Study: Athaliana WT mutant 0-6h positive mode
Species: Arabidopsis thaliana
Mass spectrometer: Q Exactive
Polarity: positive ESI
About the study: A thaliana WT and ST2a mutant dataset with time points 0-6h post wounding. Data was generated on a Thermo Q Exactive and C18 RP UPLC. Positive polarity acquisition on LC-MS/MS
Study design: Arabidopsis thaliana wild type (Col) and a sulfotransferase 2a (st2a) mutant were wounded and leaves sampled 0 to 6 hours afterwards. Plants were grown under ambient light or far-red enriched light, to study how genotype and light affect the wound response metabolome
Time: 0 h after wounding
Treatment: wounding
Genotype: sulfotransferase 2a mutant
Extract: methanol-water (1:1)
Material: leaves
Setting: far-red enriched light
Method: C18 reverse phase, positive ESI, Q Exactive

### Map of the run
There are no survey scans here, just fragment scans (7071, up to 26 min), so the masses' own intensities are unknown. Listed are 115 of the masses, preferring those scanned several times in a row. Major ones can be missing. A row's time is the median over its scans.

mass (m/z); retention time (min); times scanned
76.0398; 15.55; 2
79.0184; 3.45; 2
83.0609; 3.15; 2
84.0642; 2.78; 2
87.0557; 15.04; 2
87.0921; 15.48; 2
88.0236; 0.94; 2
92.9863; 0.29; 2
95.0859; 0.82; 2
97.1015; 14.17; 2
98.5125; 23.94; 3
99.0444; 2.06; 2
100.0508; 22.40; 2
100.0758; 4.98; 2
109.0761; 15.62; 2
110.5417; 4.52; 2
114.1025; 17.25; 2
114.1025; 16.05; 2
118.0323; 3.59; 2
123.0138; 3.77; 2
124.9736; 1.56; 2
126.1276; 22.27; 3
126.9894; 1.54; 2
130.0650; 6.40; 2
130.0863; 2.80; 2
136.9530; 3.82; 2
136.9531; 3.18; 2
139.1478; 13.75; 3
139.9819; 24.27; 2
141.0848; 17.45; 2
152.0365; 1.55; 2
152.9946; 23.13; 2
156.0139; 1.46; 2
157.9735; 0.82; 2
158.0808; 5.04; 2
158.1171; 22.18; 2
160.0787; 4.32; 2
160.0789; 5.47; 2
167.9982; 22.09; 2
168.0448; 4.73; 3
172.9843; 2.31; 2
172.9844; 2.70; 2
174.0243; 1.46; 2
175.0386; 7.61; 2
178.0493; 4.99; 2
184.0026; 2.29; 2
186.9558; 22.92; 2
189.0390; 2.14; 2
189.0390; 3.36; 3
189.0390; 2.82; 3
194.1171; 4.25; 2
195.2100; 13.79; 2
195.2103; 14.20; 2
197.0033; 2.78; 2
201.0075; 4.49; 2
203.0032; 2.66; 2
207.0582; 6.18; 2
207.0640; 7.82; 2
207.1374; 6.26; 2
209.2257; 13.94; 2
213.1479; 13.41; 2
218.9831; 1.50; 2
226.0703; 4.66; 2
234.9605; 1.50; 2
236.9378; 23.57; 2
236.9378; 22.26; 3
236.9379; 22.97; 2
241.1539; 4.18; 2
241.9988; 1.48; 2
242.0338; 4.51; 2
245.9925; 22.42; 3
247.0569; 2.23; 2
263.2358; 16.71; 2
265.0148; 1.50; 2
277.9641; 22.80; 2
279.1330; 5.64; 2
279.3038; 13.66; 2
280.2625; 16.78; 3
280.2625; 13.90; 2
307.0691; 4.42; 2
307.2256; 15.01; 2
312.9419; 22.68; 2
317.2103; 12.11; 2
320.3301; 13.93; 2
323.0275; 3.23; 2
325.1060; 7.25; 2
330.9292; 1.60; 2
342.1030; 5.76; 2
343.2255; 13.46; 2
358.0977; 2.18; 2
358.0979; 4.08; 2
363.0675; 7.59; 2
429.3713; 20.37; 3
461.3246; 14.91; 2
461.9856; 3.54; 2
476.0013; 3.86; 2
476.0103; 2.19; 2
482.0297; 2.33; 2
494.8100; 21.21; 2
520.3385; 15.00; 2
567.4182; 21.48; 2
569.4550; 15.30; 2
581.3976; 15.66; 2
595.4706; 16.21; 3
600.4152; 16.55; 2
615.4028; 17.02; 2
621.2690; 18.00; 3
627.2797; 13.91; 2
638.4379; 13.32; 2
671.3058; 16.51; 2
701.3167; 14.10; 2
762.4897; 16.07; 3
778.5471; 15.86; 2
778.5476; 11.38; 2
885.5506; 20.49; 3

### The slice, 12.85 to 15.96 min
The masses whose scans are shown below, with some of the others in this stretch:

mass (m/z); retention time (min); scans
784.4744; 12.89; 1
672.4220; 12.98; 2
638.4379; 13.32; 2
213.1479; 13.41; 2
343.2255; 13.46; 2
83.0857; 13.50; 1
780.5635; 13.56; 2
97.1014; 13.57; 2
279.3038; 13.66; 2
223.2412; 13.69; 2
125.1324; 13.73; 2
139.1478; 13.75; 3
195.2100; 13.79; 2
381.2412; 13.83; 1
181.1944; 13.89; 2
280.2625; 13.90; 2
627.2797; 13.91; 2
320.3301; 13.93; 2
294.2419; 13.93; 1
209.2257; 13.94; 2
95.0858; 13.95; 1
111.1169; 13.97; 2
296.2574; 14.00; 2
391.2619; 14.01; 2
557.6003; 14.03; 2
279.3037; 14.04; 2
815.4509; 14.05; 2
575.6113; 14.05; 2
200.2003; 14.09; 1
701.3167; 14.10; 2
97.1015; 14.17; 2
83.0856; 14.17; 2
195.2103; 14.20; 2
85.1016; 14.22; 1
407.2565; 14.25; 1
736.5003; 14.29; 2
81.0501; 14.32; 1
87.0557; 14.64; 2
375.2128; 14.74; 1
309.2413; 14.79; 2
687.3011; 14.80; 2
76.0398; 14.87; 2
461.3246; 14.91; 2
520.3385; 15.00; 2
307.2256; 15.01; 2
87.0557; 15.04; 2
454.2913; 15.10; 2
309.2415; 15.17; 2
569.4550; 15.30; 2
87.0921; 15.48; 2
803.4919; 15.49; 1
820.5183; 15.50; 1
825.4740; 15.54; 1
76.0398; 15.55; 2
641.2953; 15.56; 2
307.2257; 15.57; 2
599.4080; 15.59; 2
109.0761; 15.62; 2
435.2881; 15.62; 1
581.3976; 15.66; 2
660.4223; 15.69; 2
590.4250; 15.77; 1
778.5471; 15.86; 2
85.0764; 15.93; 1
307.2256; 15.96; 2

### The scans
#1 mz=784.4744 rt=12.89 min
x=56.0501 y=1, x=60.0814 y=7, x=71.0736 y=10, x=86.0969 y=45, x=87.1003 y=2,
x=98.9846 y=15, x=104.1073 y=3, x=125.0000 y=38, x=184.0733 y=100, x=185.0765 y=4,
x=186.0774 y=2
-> By mass alone: 86.0969 C5H12N+, 60.0814 C3H10N+.

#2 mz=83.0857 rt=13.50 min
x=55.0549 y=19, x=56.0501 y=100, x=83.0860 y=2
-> Precursor loses C2H4 to 55.0549. Ion formula probably C6H11+. Another ion of the same compound would help confirm this. Some main peaks are unassigned, so the spectrum may be mixed.

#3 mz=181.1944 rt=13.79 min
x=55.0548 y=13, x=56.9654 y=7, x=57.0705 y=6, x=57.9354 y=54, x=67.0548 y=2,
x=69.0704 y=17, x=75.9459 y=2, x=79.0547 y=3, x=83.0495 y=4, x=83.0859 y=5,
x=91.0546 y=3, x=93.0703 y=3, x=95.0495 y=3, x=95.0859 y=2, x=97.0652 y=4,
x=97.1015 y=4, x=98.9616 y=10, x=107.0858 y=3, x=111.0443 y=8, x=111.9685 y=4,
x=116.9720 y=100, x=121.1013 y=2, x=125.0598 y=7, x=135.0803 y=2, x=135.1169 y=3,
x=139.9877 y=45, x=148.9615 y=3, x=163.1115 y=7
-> By mass alone: 69.0704 C5H9+, 57.0705 C4H9+, 55.0548 C4H7+.

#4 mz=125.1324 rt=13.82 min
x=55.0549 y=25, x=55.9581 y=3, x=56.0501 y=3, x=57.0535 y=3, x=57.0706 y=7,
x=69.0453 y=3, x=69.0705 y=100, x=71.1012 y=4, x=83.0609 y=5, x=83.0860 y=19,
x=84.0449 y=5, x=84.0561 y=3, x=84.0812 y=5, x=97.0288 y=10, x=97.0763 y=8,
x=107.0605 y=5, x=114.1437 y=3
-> Peaks explained: 83.0860 C6H11+, 69.0705 C5H9+, 57.0706 C4H9+, 55.0549 C4H7+. Ion formula C9H17+; adduct and structure open.

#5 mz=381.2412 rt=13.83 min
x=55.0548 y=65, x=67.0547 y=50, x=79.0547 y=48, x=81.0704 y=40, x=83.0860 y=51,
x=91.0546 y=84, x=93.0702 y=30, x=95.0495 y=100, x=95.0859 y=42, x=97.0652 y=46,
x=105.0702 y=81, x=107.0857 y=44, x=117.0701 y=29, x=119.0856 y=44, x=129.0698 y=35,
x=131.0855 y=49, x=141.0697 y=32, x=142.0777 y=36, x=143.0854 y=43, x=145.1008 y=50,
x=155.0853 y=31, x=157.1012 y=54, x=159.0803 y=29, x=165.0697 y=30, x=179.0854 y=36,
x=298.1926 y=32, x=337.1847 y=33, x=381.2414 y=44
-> Ion formula probably C25H33O3+.

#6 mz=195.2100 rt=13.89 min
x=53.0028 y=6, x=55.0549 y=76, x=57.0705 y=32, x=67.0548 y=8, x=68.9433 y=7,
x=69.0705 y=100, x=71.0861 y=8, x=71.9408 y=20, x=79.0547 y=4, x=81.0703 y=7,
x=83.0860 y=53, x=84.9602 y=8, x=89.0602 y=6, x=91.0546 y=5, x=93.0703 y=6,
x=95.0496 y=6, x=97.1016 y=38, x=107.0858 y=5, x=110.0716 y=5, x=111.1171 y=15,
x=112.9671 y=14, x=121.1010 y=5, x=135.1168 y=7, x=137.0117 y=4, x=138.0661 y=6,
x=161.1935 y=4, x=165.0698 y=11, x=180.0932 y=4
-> Assigned ions: 97.1016 C7H13+, 83.0860 C6H11+, 69.0705 C5H9+, 55.0549 C4H7+. Ion formula C14H27+; adduct and structure open.

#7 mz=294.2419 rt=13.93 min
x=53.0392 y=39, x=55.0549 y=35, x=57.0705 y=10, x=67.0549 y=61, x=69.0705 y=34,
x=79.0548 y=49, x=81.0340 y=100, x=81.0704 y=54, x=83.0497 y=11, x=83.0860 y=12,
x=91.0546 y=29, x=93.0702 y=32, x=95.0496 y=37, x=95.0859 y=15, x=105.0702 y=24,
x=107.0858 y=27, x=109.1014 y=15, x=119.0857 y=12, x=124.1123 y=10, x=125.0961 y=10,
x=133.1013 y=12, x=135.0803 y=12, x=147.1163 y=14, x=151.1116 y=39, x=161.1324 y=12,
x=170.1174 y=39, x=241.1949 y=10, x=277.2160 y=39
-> Ion formula C18H32NO2+; adduct and structure open.

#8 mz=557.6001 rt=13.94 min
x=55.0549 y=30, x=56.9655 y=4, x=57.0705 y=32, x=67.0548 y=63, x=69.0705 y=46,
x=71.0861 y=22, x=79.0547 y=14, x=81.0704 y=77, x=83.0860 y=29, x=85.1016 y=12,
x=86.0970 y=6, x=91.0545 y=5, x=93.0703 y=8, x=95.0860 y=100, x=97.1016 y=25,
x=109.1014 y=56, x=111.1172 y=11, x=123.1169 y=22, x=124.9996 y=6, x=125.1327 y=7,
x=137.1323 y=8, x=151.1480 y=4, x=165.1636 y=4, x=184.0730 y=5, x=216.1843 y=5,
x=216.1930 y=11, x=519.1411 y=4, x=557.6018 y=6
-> Assigned ions: 95.0860 C7H11+, 81.0704 C6H9+, 67.0548 C5H7+. Ion formula probably C40H77+.

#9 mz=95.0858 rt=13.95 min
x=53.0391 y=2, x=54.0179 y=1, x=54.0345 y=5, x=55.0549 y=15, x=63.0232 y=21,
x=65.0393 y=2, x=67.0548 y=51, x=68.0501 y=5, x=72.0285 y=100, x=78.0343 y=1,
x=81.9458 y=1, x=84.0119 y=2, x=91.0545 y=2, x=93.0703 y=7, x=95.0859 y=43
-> Precursor loses C2H4 to 67.0548. Fragments: 67.0548 C5H7+, 55.0549 C4H7+. Ion formula probably C7H11+. Possibly formed in the source.

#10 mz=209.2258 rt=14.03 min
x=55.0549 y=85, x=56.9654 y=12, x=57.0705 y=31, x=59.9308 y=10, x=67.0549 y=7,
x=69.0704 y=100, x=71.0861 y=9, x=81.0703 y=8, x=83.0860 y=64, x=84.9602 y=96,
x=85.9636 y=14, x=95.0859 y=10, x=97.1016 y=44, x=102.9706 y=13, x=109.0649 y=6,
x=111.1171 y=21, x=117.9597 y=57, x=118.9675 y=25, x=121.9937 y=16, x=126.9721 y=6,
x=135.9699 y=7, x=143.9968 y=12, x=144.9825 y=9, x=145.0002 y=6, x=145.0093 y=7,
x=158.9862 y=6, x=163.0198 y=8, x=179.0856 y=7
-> Assigned ions: 111.1171 C8H15+, 97.1016 C7H13+, 83.0860 C6H11+, 69.0704 C5H9+, 57.0705 C4H9+, 55.0549 C4H7+. Ion formula C15H29+; adduct and structure open.

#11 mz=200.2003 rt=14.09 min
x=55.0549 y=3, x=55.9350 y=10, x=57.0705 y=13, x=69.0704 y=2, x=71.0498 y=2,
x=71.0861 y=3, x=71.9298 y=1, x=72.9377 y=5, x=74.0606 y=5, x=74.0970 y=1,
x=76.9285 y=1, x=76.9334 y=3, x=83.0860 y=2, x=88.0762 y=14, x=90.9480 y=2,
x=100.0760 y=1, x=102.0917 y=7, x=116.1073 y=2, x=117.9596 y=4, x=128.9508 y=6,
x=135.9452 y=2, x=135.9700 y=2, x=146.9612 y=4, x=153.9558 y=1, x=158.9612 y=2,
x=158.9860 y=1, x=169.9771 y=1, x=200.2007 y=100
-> Ion C12H26NO+, likely [M+H]+ of C12H25NO; structure open.
Possible structures for C12H25NO [M+H]+ (probability):
46% Dodecanamide, CCCCCCCCCCCC(N)=O
54% something else

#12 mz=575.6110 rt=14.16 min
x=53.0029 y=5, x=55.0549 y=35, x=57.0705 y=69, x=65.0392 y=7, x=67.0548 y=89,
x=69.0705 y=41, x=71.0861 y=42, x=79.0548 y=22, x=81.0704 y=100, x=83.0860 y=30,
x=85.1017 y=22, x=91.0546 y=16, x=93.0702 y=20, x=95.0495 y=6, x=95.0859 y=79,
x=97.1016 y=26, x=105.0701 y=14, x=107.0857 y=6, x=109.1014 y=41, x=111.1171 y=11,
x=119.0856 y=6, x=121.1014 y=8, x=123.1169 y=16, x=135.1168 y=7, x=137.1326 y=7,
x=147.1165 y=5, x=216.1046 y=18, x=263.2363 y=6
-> Ion formula probably C40H79O+.

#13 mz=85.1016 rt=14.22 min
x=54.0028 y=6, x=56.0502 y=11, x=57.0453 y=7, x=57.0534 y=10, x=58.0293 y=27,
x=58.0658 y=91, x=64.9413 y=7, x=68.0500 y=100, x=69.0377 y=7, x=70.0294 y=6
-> Not annotated.

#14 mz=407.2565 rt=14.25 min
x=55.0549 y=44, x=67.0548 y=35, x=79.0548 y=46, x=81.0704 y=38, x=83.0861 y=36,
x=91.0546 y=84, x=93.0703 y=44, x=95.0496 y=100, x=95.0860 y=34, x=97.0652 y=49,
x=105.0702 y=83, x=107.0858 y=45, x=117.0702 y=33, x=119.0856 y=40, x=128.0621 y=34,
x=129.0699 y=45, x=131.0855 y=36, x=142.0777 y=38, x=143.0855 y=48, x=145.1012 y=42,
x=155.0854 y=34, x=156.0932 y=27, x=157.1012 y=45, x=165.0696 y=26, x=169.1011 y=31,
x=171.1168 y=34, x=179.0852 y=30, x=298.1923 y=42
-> C27H35O3+ fits the precursor's mass; [M+H]+ of C27H34O3. Structure not assigned.

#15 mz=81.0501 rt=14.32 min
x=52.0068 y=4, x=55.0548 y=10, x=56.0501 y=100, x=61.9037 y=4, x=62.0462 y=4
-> Unknown.

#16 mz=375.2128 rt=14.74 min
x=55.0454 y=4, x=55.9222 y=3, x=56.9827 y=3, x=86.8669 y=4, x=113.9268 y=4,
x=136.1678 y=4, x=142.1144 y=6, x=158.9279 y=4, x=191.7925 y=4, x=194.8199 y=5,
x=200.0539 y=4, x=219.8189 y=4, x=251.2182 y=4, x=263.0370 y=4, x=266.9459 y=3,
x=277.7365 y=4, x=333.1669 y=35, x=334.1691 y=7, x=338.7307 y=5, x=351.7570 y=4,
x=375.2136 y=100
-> Precursor loses C3H6 to 333.1669. Ion formula probably C20H32NaO5+.

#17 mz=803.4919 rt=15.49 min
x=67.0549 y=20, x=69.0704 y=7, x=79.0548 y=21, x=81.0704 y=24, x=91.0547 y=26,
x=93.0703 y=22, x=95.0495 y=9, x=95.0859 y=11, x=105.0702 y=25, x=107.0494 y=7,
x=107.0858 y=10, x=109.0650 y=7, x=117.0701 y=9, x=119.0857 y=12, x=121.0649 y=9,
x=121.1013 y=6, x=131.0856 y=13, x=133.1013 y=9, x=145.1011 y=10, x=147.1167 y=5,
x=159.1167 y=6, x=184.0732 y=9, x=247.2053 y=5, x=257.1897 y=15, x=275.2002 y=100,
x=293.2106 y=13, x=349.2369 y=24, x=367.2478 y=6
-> Ion formula probably C45H71O12+. Another ion of the same compound would help confirm this.

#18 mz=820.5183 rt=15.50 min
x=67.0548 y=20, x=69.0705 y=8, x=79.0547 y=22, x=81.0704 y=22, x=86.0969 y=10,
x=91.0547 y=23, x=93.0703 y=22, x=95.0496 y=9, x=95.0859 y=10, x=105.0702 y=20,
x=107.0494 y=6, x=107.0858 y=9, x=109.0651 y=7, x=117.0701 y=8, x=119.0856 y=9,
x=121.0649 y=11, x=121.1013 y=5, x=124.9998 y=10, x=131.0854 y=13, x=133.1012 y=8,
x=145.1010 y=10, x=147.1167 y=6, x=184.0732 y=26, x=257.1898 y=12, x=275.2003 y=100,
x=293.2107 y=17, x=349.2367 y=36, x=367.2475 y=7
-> [M+NH4]+ of C45H70O12; a weak lead is arabidopside B, CCC=CCC1C(=O)C=CC1CCCCCCCC(=O)OCC(COC1OC(CO)C(O)C(O)C1O)OC(=O)CCCCCCCC1C=CC(=O)C1CC=CCC or something close to it.
Possible structures for C45H70O12 [M+NH4]+ (probability):
41% arabidopside B, CCC=CCC1C(=O)C=CC1CCCCCCCC(=O)OCC(COC1OC(CO)C(O)C(O)C1O)OC(=O)CCCCCCCC1C=CC(=O)C1CC=CCC
59% something else

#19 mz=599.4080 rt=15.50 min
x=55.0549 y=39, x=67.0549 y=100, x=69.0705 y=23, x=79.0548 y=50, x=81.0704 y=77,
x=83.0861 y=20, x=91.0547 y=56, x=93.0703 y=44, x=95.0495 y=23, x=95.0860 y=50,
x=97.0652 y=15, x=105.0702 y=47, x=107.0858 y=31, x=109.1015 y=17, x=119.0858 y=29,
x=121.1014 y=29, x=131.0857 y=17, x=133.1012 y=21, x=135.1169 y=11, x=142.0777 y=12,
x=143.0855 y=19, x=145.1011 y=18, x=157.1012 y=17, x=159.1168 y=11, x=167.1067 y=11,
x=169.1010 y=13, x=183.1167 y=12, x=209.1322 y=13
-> Peaks explained: 91.0547 C7H7+, 81.0704 C6H9+, 67.0549 C5H7+. Ion formula probably C40H55O4+.

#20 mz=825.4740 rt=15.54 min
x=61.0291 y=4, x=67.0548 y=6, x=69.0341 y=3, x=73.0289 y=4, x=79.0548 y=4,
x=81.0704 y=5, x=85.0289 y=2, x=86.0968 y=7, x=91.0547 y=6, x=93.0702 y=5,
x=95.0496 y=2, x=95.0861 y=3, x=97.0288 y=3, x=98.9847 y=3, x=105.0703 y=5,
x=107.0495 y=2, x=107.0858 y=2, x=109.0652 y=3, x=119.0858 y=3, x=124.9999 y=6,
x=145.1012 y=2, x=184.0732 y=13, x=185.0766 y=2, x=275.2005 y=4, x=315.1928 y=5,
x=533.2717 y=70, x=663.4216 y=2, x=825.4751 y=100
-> Elutes with scan 18, and the two masses fit one molecule, C45H70O12, as [M+NH4]+ there and [M+Na]+ here. Peaks explained: 533.2717 C27H42NaO9+, 67.0548 C5H7+. [M+Na]+ of C45H70O12; a weak lead is arabidopside B, CCC=CCC1C(=O)C=CC1CCCCCCCC(=O)OCC(COC1OC(CO)C(O)C(O)C1O)OC(=O)CCCCCCCC1C=CC(=O)C1CC=CCC or something close to it.
Possible structures for C45H70O12 [M+Na]+ (probability):
37% arabidopside B, CCC=CCC1C(=O)C=CC1CCCCCCCC(=O)OCC(COC1OC(CO)C(O)C(O)C1O)OC(=O)CCCCCCCC1C=CC(=O)C1CC=CCC
3% CCC=CCC1C(=O)C=CC1CCCCCCCC(=O)OCC(COC(=O)CCCCCCCC1C=CC(=O)C1CC=CCC)OC1OC(CO)C(O)C(O)C1O (in silico)
60% something else

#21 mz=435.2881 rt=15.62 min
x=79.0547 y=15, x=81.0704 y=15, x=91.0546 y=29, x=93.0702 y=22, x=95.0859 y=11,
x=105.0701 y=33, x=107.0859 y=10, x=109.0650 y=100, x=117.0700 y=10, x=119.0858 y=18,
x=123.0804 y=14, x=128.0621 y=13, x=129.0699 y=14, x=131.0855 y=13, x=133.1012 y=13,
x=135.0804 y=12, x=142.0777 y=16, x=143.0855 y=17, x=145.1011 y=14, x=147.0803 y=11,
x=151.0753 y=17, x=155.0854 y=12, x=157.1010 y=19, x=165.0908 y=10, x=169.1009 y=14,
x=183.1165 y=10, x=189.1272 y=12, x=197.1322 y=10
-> Assigned ions: 109.0650 C7H9O+, 105.0701 C8H9+, 91.0546 C7H7+. Ion formula probably C29H39O3+.

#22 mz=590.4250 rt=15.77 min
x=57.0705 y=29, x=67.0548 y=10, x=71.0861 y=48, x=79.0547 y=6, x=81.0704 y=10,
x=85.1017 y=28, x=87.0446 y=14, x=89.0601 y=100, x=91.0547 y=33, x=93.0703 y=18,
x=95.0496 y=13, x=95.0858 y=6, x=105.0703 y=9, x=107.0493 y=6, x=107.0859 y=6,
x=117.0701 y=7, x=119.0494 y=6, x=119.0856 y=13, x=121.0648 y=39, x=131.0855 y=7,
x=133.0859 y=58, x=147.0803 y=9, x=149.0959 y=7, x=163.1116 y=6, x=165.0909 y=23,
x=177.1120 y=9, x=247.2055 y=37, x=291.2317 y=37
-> Assigned product ions: 291.2317 C19H31O2+, 247.2055 C17H27O+, 121.0648 C8H9O+, 71.0861 C5H11+. Ion formula C31H60NO9+; adduct and structure open. Class: Phenol ethers.

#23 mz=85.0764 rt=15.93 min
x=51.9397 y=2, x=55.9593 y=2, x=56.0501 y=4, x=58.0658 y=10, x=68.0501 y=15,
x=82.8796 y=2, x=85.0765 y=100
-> Ion formula C4H9N2+; adduct and structure open.
Possible structures for C4H8N2 [M+H]+ (probability):
11% 4-aminobutanenitrile, N#CCCCN
4% 2-methylpropane-1,3-diimine, CC(C=N)C=N
85% something else

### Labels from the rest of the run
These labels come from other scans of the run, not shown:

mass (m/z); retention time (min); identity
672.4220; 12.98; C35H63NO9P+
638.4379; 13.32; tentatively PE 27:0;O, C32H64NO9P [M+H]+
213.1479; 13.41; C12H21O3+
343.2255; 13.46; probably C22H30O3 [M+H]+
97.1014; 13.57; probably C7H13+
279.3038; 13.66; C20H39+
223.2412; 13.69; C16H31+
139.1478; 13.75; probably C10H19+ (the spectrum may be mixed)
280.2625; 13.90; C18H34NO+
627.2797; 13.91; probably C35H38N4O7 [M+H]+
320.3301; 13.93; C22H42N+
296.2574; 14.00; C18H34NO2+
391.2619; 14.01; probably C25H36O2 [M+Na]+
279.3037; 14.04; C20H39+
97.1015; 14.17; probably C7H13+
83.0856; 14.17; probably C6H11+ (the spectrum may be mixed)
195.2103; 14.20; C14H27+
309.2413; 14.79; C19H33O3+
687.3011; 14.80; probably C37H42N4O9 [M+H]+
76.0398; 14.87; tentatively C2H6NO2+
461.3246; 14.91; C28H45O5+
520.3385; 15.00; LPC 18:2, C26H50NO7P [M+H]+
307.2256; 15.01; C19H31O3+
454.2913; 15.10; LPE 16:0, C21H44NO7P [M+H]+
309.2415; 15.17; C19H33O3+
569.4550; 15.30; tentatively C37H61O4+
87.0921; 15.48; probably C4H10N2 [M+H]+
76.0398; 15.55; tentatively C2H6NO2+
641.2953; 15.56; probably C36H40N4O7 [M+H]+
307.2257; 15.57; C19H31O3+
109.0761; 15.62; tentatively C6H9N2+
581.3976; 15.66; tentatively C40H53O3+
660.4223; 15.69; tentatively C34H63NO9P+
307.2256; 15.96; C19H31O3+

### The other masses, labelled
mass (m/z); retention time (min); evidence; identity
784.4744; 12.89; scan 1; unlabelled
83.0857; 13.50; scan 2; tentatively C6H11+ (the spectrum may be mixed)
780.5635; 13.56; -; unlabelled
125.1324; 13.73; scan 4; C9H17+
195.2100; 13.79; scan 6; C14H27+
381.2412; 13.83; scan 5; tentatively C25H33O3+
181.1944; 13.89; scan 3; unlabelled
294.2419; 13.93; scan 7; C18H32NO2+
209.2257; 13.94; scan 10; C15H29+
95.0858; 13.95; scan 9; tentatively C7H11+
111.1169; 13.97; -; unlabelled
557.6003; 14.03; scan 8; tentatively C40H77+
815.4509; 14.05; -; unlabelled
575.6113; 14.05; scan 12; tentatively C40H79O+
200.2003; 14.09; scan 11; probably C12H25NO [M+H]+
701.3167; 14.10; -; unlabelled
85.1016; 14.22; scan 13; unlabelled
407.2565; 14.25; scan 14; probably C27H34O3 [M+H]+
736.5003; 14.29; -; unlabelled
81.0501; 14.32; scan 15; unlabelled
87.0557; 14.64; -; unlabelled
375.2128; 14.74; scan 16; tentatively C20H32NaO5+
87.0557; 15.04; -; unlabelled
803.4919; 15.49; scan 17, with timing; probably [M+H]+ of the molecule that gives 820.5183 (tentatively arabidopside B or an isomer)
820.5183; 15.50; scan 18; tentatively arabidopside B or an isomer, C45H70O12 [M+NH4]+
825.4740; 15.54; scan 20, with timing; probably [M+Na]+ of the molecule that gives 820.5183 (tentatively arabidopside B or an isomer)
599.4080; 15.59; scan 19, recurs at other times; tentatively C40H55O4+ (perhaps background, or a peak's tail)
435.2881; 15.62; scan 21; tentatively C29H39O3+
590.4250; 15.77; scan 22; C31H60NO9+, in a PEG-type series, so probably a contaminant
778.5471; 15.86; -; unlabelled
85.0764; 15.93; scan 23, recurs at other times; C4H9N2+ (perhaps background, or a peak's tail)

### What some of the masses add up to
- At 15.50 min, 3 masses probably come from one molecule, tentatively arabidopside B or an isomer (C45H70O12): 820.5183 [M+NH4]+, 803.4919 [M+H]+ and 825.4740 [M+Na]+.